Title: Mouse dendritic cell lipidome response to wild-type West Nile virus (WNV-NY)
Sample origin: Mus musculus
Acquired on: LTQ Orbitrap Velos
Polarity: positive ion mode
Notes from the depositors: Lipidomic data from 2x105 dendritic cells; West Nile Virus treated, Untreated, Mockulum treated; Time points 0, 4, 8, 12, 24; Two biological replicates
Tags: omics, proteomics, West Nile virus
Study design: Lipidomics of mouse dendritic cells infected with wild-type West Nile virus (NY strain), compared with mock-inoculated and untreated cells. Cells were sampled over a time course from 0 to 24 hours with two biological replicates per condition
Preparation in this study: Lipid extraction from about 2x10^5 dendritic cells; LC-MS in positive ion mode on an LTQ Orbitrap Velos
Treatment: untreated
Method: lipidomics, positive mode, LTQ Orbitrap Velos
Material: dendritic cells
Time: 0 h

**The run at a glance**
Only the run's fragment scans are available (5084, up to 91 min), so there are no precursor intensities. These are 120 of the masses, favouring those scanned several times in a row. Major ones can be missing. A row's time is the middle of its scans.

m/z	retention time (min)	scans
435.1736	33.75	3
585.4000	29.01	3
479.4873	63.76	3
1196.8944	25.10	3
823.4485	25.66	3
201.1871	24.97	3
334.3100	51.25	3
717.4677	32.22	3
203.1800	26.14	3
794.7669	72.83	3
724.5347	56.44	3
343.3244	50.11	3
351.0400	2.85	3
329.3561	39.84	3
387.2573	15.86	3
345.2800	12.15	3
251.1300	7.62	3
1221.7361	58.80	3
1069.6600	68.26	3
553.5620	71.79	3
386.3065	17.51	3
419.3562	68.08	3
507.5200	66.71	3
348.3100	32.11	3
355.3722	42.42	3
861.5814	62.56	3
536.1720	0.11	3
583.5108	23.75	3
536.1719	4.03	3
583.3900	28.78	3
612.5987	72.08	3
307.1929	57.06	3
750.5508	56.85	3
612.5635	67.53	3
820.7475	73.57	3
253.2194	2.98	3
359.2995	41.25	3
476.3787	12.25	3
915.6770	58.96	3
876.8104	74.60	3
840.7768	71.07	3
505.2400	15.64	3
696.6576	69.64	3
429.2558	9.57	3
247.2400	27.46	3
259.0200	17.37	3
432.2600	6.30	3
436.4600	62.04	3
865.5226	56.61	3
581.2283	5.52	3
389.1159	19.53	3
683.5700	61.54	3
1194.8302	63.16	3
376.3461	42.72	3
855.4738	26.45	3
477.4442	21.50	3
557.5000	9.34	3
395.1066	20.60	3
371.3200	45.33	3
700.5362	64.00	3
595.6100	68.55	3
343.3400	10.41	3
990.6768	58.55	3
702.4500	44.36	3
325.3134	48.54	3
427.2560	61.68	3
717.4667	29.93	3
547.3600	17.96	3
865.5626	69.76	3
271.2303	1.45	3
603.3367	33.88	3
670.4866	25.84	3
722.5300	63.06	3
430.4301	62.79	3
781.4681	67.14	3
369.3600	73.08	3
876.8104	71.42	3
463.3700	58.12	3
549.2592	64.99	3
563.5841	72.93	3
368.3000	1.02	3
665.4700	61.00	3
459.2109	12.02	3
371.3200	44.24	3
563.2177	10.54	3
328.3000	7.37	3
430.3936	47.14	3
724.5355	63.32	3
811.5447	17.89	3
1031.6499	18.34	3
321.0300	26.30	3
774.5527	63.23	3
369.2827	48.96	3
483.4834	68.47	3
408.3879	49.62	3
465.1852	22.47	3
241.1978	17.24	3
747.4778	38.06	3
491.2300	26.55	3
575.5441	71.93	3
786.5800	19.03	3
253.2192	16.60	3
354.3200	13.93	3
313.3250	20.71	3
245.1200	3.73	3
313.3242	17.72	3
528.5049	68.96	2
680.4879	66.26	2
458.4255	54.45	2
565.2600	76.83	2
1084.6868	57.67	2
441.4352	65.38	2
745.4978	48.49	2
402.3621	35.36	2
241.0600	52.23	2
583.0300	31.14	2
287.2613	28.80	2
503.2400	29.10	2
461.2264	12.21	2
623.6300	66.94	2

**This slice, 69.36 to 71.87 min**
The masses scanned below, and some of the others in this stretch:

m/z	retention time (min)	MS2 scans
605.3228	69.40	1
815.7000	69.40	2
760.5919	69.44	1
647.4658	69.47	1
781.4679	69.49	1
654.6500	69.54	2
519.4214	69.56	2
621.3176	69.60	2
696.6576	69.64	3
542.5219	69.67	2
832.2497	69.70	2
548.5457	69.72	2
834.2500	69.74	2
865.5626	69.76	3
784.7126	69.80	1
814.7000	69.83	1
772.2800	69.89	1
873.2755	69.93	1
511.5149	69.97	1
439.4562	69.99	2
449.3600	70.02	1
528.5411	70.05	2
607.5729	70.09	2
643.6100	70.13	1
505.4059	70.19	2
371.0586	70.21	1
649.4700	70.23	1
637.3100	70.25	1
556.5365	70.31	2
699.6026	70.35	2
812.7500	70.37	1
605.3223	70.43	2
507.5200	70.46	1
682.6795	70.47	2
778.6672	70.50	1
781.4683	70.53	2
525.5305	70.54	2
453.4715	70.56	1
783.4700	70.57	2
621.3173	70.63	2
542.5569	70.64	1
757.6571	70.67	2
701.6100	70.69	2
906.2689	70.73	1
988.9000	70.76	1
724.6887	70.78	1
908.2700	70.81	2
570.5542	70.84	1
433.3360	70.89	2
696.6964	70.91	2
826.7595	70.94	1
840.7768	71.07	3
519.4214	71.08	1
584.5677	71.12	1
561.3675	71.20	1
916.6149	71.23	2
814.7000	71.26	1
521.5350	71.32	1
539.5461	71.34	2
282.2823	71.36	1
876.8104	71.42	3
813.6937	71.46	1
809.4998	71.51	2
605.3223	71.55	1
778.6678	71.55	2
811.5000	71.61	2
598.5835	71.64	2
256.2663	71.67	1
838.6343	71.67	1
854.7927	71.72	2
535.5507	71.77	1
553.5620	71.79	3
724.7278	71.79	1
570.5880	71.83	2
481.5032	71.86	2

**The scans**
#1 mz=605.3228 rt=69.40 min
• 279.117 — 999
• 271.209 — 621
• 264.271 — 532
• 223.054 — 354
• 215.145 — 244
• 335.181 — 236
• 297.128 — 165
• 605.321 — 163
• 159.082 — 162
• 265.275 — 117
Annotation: [M+H]+ of C33H50O6P2; probably Bis (2,4-di-tert-butylphenyl) pentaerythritol diphosphite, CC(C)(C)c1ccc(OP2OCC3(CO2)COP(Oc2ccc(C(C)(C)C)cc2C(C)(C)C)OC3)c(C(C)(C)C)c1 or a near isomer. (p = 0.87). Likely class: Benzene and substituted derivatives.
Peak assignments:
  159.082 C11H11O+
  215.145 C15H19O+
  271.209 C19H27O+
  605.321 precursor
Ranked candidates for C33H50O6P2 [M+H]+:
  Bis (2,4-di-tert-butylphenyl) pentaerythritol diphosphite, CC(C)(C)c1ccc(OP2OCC3(CO2)COP(Oc2ccc(C(C)(C)C)cc2C(C)(C)C)OC3)c(C(C)(C)C)c1: 0.37
  other: 0.63

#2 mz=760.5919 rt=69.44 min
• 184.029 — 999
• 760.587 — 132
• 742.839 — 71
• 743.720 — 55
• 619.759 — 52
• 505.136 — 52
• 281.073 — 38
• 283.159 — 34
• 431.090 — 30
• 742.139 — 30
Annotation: Best ion formula, uncertain: C42H83NO8P+. (p = 0.60)

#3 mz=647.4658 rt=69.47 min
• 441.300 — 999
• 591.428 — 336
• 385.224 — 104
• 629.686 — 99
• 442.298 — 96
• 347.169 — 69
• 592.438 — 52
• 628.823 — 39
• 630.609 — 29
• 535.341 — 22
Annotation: Tentatively Irgafos 168, CC(C)(C)c1ccc(OP(Oc2ccc(C(C)(C)C)cc2C(C)(C)C)Oc2ccc(C(C)(C)C)cc2C(C)(C)C)c(C(C)(C)C)c1 (C42H63O3P, [M+H]+). (p = 0.50). Likely class: Benzene and substituted derivatives. This scan alone may not settle the call.
Ranked candidates for C42H63O3P [M+H]+:
  Irgafos 168, CC(C)(C)c1ccc(OP(Oc2ccc(C(C)(C)C)cc2C(C)(C)C)Oc2ccc(C(C)(C)C)cc2C(C)(C)C)c(C(C)(C)C)c1: 0.50
  tris(3,5-ditert-butylphenyl) phosphite, CC(C)(C)c1cc(OP(Oc2cc(C(C)(C)C)cc(C(C)(C)C)c2)Oc2cc(C(C)(C)C)cc(C(C)(C)C)c2)cc(C(C)(C)C)c1: 0.03
  other: 0.47

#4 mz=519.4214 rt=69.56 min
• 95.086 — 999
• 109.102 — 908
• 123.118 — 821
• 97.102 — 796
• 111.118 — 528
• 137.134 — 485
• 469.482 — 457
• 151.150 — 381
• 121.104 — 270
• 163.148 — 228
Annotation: Fragments with one fitting formula: 121.104 C9H13+, 111.118 C8H15+, 97.102 C7H13+. Tentative formulas, best first: C36H55O2+, score 0.36; C31H55N2O4+, score 0.12. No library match.

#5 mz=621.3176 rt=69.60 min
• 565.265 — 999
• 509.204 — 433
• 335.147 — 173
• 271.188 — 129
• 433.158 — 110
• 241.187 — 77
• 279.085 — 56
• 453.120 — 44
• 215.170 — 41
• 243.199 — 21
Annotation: The ion is C33H51O7P2+. This scan alone may not settle the call.

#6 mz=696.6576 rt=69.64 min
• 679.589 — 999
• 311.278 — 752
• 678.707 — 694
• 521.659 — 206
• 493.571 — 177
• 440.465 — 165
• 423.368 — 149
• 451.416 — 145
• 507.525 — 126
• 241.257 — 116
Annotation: The ion is C43H86NO5+. This scan alone may not settle the call.

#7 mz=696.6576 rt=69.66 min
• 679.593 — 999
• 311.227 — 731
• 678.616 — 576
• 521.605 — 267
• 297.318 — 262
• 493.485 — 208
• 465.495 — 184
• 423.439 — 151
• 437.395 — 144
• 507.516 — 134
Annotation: The ion is C43H86NO5+. This scan alone may not settle the call.

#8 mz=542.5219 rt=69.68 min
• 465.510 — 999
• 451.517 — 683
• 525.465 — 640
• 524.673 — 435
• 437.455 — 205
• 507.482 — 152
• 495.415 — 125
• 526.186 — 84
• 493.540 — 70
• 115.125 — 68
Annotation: Fragments with one fitting formula: 115.125 C6H15N2+. No confident formula. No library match.

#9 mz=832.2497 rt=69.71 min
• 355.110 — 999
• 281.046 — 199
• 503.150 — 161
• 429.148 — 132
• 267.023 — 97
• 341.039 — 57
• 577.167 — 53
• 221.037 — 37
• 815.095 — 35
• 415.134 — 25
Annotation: Reads as siloxane background ion. This scan alone may not settle the call. (p = 0.93)

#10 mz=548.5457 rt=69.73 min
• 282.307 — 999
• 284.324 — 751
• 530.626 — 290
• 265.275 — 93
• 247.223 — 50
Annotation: The ion is C36H70NO2+. This scan alone may not settle the call. Much of the strong signal is not assigned to this ion.

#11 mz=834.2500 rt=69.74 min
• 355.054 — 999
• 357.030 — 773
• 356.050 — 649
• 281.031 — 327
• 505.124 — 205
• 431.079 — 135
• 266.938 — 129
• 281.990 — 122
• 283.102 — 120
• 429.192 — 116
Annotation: Reads as siloxane background ion. This scan alone may not settle the call. (p = 0.93)

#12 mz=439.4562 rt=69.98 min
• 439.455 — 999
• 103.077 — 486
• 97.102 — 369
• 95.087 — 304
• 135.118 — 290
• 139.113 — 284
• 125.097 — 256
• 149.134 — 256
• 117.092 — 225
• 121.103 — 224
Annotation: Likely formula C29H58O2 ([M+H]+, ion C29H59O2+). (p = 0.95). Likely class: Fatty Acyls.
Peak assignments:
  95.087 C7H11+
  97.102 C7H13+
  103.077 C5H11O2+
  117.092 C6H13O2+
  121.103 C9H13+
  125.097 C8H13O+
  135.118 C10H15+
  139.113 C9H15O+
  149.134 C11H17+
  439.455 precursor
Ranked candidates for C29H58O2 [M+H]+:
  Methyl octacosanoate, CCCCCCCCCCCCCCCCCCCCCCCCCCCC(=O)OC: 0.24
  ethyl heptacosanoate, CCCCCCCCCCCCCCCCCCCCCCCCCCC(=O)OCC: 0.04
  pentyl tetracosanoate, CCCCCCCCCCCCCCCCCCCCCCCC(=O)OCCCCC: 0.04
  other: 0.68

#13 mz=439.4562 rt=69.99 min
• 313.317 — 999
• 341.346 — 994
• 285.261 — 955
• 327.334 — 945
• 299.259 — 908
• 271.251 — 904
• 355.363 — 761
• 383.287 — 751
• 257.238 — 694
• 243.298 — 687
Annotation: The ion is C29H59O2+. This scan alone may not settle the call. Much of the strong signal is not assigned to this ion.

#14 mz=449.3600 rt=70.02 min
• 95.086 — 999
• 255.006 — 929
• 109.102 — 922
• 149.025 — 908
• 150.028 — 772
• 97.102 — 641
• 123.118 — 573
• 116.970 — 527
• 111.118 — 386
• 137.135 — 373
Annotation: Fragments with one fitting formula: 137.135 C10H17+, 111.118 C8H15+, 97.102 C7H13+. No confident formula. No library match.

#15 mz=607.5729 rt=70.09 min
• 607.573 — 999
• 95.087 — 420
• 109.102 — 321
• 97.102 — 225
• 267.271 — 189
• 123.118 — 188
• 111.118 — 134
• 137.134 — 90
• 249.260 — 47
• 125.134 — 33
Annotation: The ion is C39H75O4+. (p = 1.00). Likely class: Glycerolipids.
Peak assignments:
  95.087 C7H11+
  97.102 C7H13+
  109.102 C8H13+
  111.118 C8H15+
  123.118 C9H15+
  125.134 C9H17+
  137.134 C10H17+
  249.260 C18H33+
  267.271 C18H35O+
  607.573 precursor

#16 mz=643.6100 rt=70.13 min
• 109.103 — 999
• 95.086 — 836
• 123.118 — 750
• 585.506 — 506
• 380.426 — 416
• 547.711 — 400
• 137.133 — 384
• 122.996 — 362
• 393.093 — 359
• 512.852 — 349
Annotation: Best ion formula, uncertain: C43H79O3+.

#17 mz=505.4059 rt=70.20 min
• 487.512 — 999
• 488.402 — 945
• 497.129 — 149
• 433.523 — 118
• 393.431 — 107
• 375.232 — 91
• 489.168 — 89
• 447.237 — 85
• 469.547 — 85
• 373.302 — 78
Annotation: Best ion formula, uncertain: C30H53N2O4+. This scan alone may not settle the call.

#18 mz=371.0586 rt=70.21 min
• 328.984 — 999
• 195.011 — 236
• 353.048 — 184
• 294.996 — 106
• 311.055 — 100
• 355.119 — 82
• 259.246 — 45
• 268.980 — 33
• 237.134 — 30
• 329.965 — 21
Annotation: Reads as metal adduct ion. This scan alone may not settle the call. (p = 0.69)

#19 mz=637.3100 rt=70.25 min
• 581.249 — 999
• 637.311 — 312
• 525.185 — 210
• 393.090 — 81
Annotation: Neutral losses: C4H8 to 581.249. Tentative formulas, best first: C29H49O15+, score 0.36. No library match.

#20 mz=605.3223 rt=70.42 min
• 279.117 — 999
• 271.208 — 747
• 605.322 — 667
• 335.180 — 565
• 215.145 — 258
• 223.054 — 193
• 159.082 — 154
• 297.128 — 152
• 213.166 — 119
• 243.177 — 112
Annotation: [M+H]+ of C33H50O6P2; probably Bis (2,4-di-tert-butylphenyl) pentaerythritol diphosphite, CC(C)(C)c1ccc(OP2OCC3(CO2)COP(Oc2ccc(C(C)(C)C)cc2C(C)(C)C)OC3)c(C(C)(C)C)c1 or a near isomer. (p = 0.90). Likely class: Benzene and substituted derivatives.
Peak assignments:
  159.082 C11H11O+
  213.166 C16H21+
  215.145 C15H19O+
  243.177 C17H23O+
  271.208 C19H27O+
  605.322 precursor
Ranked candidates for C33H50O6P2 [M+H]+:
  Bis (2,4-di-tert-butylphenyl) pentaerythritol diphosphite, CC(C)(C)c1ccc(OP2OCC3(CO2)COP(Oc2ccc(C(C)(C)C)cc2C(C)(C)C)OC3)c(C(C)(C)C)c1: 0.38
  other: 0.62

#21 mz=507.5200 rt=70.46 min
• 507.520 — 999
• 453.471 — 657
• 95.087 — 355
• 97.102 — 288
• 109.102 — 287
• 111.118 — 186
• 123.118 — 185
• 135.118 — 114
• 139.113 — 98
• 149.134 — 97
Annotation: Best ion formula, uncertain: C34H67O2+. (p = 0.52).
Peak assignments:
  95.087 C7H11+
  97.102 C7H13+
  109.102 C8H13+
  111.118 C8H15+
  123.118 C9H15+
  135.118 C10H15+
  139.113 C9H15O+
  149.134 C11H17+
  453.471 C30H61O2+ (C4H6 lost)
  507.520 precursor

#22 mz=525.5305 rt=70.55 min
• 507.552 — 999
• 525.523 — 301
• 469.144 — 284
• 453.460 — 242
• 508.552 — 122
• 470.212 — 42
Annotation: Best ion formula, uncertain: C34H69O3+. This scan alone may not settle the call. Much of the strong signal is not assigned to this ion.

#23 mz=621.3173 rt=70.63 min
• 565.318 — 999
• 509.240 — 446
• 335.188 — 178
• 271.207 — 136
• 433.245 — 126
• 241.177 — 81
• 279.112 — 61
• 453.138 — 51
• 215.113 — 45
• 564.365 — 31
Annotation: The ion is C33H51O7P2+. This scan alone may not settle the call.

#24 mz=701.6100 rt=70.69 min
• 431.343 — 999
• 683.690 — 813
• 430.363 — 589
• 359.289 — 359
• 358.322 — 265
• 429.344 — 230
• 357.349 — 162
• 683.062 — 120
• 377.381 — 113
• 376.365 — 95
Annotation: Best ion formula, uncertain: C43H82NaO5+. Another ion of the same compound would help confirm this. Much of the strong signal is not assigned to this ion.

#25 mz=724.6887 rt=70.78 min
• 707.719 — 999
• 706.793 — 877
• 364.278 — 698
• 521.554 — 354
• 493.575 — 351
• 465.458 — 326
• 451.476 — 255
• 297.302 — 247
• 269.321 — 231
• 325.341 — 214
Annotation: Best ion formula, uncertain: C45H90NO5+.

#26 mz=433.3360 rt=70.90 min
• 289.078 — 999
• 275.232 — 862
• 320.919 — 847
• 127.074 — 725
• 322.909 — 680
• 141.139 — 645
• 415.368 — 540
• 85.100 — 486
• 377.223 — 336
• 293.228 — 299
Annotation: Fragments with one fitting formula: 141.139 C8H17N2+, 85.100 C6H13+. No confident formula. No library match.

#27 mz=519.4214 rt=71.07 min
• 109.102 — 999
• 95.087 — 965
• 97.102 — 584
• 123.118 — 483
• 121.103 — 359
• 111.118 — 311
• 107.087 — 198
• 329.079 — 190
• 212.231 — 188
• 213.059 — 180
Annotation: Fragments with one fitting formula: 111.118 C8H15+, 97.102 C7H13+. Tentative formulas, best first: C36H55O2+, score 0.25. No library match.

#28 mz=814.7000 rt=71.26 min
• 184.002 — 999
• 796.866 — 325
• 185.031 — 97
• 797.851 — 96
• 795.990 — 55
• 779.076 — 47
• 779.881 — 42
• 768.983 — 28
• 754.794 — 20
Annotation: A weak lead: SM 42:2;O2, C47H93N2O6P, [M+H]+. What was isolated is the M+1 isotope of that ion. (p = 0.51)

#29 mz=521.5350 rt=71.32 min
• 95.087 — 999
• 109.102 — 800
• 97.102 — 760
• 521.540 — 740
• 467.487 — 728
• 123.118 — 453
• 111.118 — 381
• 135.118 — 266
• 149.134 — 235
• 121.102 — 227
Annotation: Tentative formulas, best first: C35H69O2+, score 0.54. Assuming C35H69O2+: fragments: 467.487 C31H63O2+, 149.134 C11H17+, 135.118 C10H15+, 123.118 C9H15+, 121.102 C9H13+, 111.118 C8H15+, 109.102 C8H13+, 97.102 C7H13+, 95.087 C7H11+. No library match.

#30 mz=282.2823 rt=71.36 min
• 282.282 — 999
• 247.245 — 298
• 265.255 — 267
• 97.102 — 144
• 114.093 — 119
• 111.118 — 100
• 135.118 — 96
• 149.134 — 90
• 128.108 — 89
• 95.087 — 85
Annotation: A weak lead: FA 18:1 amide, C18H35NO, [M+H]+. (p = 0.53).
Peak assignments:
  95.087 C7H11+ (C11H25NO lost)
  97.102 C7H13+ (C11H23NO lost)
  111.118 C8H15+ (C10H21NO lost)
  114.093 C6H12NO+ (C12H24 lost)
  128.108 C7H14NO+ (C11H22 lost)
  135.118 C10H15+
  149.134 C11H17+
  247.245 C18H31+ (H2O + NH3 lost)
  265.255 C18H33O+ (NH3 lost)
  282.282 precursor

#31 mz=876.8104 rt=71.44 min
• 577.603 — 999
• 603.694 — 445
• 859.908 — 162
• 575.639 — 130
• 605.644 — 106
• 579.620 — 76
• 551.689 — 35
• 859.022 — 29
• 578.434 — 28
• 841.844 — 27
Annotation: Likely formula C55H102O6 ([M+NH4]+, ion C55H106NO6+). (p = 0.93). Likely class: Glycerolipids. This scan alone may not settle the call.
Peak assignments:
  577.603 C39H77O2+
  579.620 C39H79O2+

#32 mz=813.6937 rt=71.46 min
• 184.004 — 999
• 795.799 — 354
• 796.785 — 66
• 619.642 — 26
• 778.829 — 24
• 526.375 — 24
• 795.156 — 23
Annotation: Best ion formula, uncertain: C47H94N2O6P+.

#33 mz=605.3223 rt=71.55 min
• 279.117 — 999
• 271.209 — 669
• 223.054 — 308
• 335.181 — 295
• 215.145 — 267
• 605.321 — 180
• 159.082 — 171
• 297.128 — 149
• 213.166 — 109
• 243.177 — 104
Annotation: [M+H]+ of C33H50O6P2; probably Bis (2,4-di-tert-butylphenyl) pentaerythritol diphosphite, CC(C)(C)c1ccc(OP2OCC3(CO2)COP(Oc2ccc(C(C)(C)C)cc2C(C)(C)C)OC3)c(C(C)(C)C)c1 or a near isomer. (p = 0.89). Likely class: Benzene and substituted derivatives.
Peak assignments:
  159.082 C11H11O+
  213.166 C16H21+
  215.145 C15H19O+
  243.177 C17H23O+
  271.209 C19H27O+
  605.321 precursor
Ranked candidates for C33H50O6P2 [M+H]+:
  Bis (2,4-di-tert-butylphenyl) pentaerythritol diphosphite, CC(C)(C)c1ccc(OP2OCC3(CO2)COP(Oc2ccc(C(C)(C)C)cc2C(C)(C)C)OC3)c(C(C)(C)C)c1: 0.38
  other: 0.62

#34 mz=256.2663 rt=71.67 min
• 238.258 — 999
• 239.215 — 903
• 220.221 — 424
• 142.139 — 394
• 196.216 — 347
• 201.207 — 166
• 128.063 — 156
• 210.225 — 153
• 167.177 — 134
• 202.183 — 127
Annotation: Neutral losses: C2H6O to 210.225. No confident formula. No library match.

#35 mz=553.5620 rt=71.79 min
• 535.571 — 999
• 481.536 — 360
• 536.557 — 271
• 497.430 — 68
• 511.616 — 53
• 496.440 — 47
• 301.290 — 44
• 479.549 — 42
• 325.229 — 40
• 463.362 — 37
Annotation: Best ion formula, uncertain: C36H73O3+. Another ion of the same compound would help confirm this.

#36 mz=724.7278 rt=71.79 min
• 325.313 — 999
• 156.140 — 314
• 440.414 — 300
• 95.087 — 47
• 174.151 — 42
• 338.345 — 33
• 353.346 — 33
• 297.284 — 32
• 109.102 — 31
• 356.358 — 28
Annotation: Tentative formulas, best first: C46H94NO4+, score 0.79. Top candidate: [M+H]+ of C46H93NO4. Assuming C46H94NO4+: fragments: 440.414 C27H54NO3+, 325.313 C21H41O2+, 174.151 C9H20NO2+, 156.140 C9H18NO+, 95.087 C7H11+. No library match.

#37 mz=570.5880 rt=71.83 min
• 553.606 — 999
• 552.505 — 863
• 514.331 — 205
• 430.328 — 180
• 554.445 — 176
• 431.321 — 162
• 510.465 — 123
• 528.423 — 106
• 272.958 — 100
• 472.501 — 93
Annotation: Best ion formula, uncertain: C36H76NO3+. This scan alone may not settle the call.

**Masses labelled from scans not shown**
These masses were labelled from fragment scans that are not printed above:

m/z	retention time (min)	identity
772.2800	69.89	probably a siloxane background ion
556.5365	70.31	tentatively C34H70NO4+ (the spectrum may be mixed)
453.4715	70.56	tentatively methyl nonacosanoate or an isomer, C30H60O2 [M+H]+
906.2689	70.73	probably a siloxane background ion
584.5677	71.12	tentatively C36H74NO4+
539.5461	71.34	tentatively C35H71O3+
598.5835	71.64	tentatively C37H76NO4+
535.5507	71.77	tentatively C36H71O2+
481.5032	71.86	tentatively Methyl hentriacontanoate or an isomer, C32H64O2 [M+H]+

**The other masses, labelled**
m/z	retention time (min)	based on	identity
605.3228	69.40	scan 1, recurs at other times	likely Bis (2,4-di-tert-butylphenyl) pentaerythritol diphosphite or an isomer, C33H50O6P2 [M+H]+, usually a lab contaminant (perhaps background, or a peak's tail)
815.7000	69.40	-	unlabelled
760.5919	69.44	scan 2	tentatively C42H83NO8P+
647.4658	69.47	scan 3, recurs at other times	tentatively Irgafos 168, C42H63O3P [M+H]+, usually a lab contaminant (perhaps background, or a peak's tail)
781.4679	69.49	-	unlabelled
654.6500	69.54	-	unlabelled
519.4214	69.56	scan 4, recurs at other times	unlabelled (perhaps background, or a peak's tail)
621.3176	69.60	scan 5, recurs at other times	probably C33H51O7P2+ (perhaps background, or a peak's tail)
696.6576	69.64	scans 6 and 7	probably C43H86NO5+
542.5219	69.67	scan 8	unlabelled
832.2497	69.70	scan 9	probably a siloxane background ion
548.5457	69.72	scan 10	probably C36H70NO2+ (the spectrum may be mixed)
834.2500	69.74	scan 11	probably a siloxane background ion
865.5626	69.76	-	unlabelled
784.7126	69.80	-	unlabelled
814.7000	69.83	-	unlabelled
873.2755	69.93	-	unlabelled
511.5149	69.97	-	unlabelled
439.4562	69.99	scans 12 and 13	probably C29H58O2 [M+H]+
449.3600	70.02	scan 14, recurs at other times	unlabelled (perhaps background, or a peak's tail)
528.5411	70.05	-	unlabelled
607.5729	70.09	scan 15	C39H75O4+
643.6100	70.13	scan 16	tentatively C43H79O3+
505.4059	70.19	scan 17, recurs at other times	tentatively C30H53N2O4+ (perhaps background, or a peak's tail)
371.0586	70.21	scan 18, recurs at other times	probably a metal adduct ion (perhaps background, or a peak's tail)
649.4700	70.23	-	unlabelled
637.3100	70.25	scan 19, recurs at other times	unlabelled (perhaps background, or a peak's tail)
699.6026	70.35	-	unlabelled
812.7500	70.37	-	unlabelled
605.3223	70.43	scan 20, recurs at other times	likely Bis (2,4-di-tert-butylphenyl) pentaerythritol diphosphite or an isomer, C33H50O6P2 [M+H]+, usually a lab contaminant (perhaps background, or a peak's tail)
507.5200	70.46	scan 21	tentatively C34H67O2+
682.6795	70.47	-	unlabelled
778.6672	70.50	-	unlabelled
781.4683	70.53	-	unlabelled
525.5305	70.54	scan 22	tentatively C34H69O3+ (the spectrum may be mixed)
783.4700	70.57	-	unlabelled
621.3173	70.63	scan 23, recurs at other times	probably C33H51O7P2+ (perhaps background, or a peak's tail)
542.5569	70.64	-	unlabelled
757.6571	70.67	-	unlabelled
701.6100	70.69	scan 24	tentatively C43H82NaO5+ (the spectrum may be mixed)
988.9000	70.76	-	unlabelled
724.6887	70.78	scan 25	tentatively C45H90NO5+
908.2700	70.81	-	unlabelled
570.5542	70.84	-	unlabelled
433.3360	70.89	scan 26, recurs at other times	unlabelled (perhaps background, or a peak's tail)
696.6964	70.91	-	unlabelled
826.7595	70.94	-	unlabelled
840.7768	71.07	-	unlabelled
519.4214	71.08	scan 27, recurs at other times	unlabelled (perhaps background, or a peak's tail)
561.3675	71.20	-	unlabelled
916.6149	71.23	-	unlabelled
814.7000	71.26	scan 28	perhaps an isotope peak of C47H94N2O6P+
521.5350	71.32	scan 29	unlabelled
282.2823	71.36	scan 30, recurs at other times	tentatively FA 18:1 amide, C18H35NO [M+H]+, usually a lab contaminant (perhaps background, or a peak's tail)
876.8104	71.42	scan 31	probably C55H102O6 [M+NH4]+
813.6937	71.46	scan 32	tentatively C47H94N2O6P+
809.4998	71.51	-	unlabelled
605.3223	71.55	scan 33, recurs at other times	likely Bis (2,4-di-tert-butylphenyl) pentaerythritol diphosphite or an isomer, C33H50O6P2 [M+H]+, usually a lab contaminant (perhaps background, or a peak's tail)
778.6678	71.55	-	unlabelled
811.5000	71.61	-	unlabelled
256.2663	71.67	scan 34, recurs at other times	unlabelled (perhaps background, or a peak's tail)
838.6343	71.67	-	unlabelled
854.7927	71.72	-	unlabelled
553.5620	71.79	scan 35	tentatively C36H73O3+
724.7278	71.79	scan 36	unlabelled
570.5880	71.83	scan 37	tentatively C36H76NO3+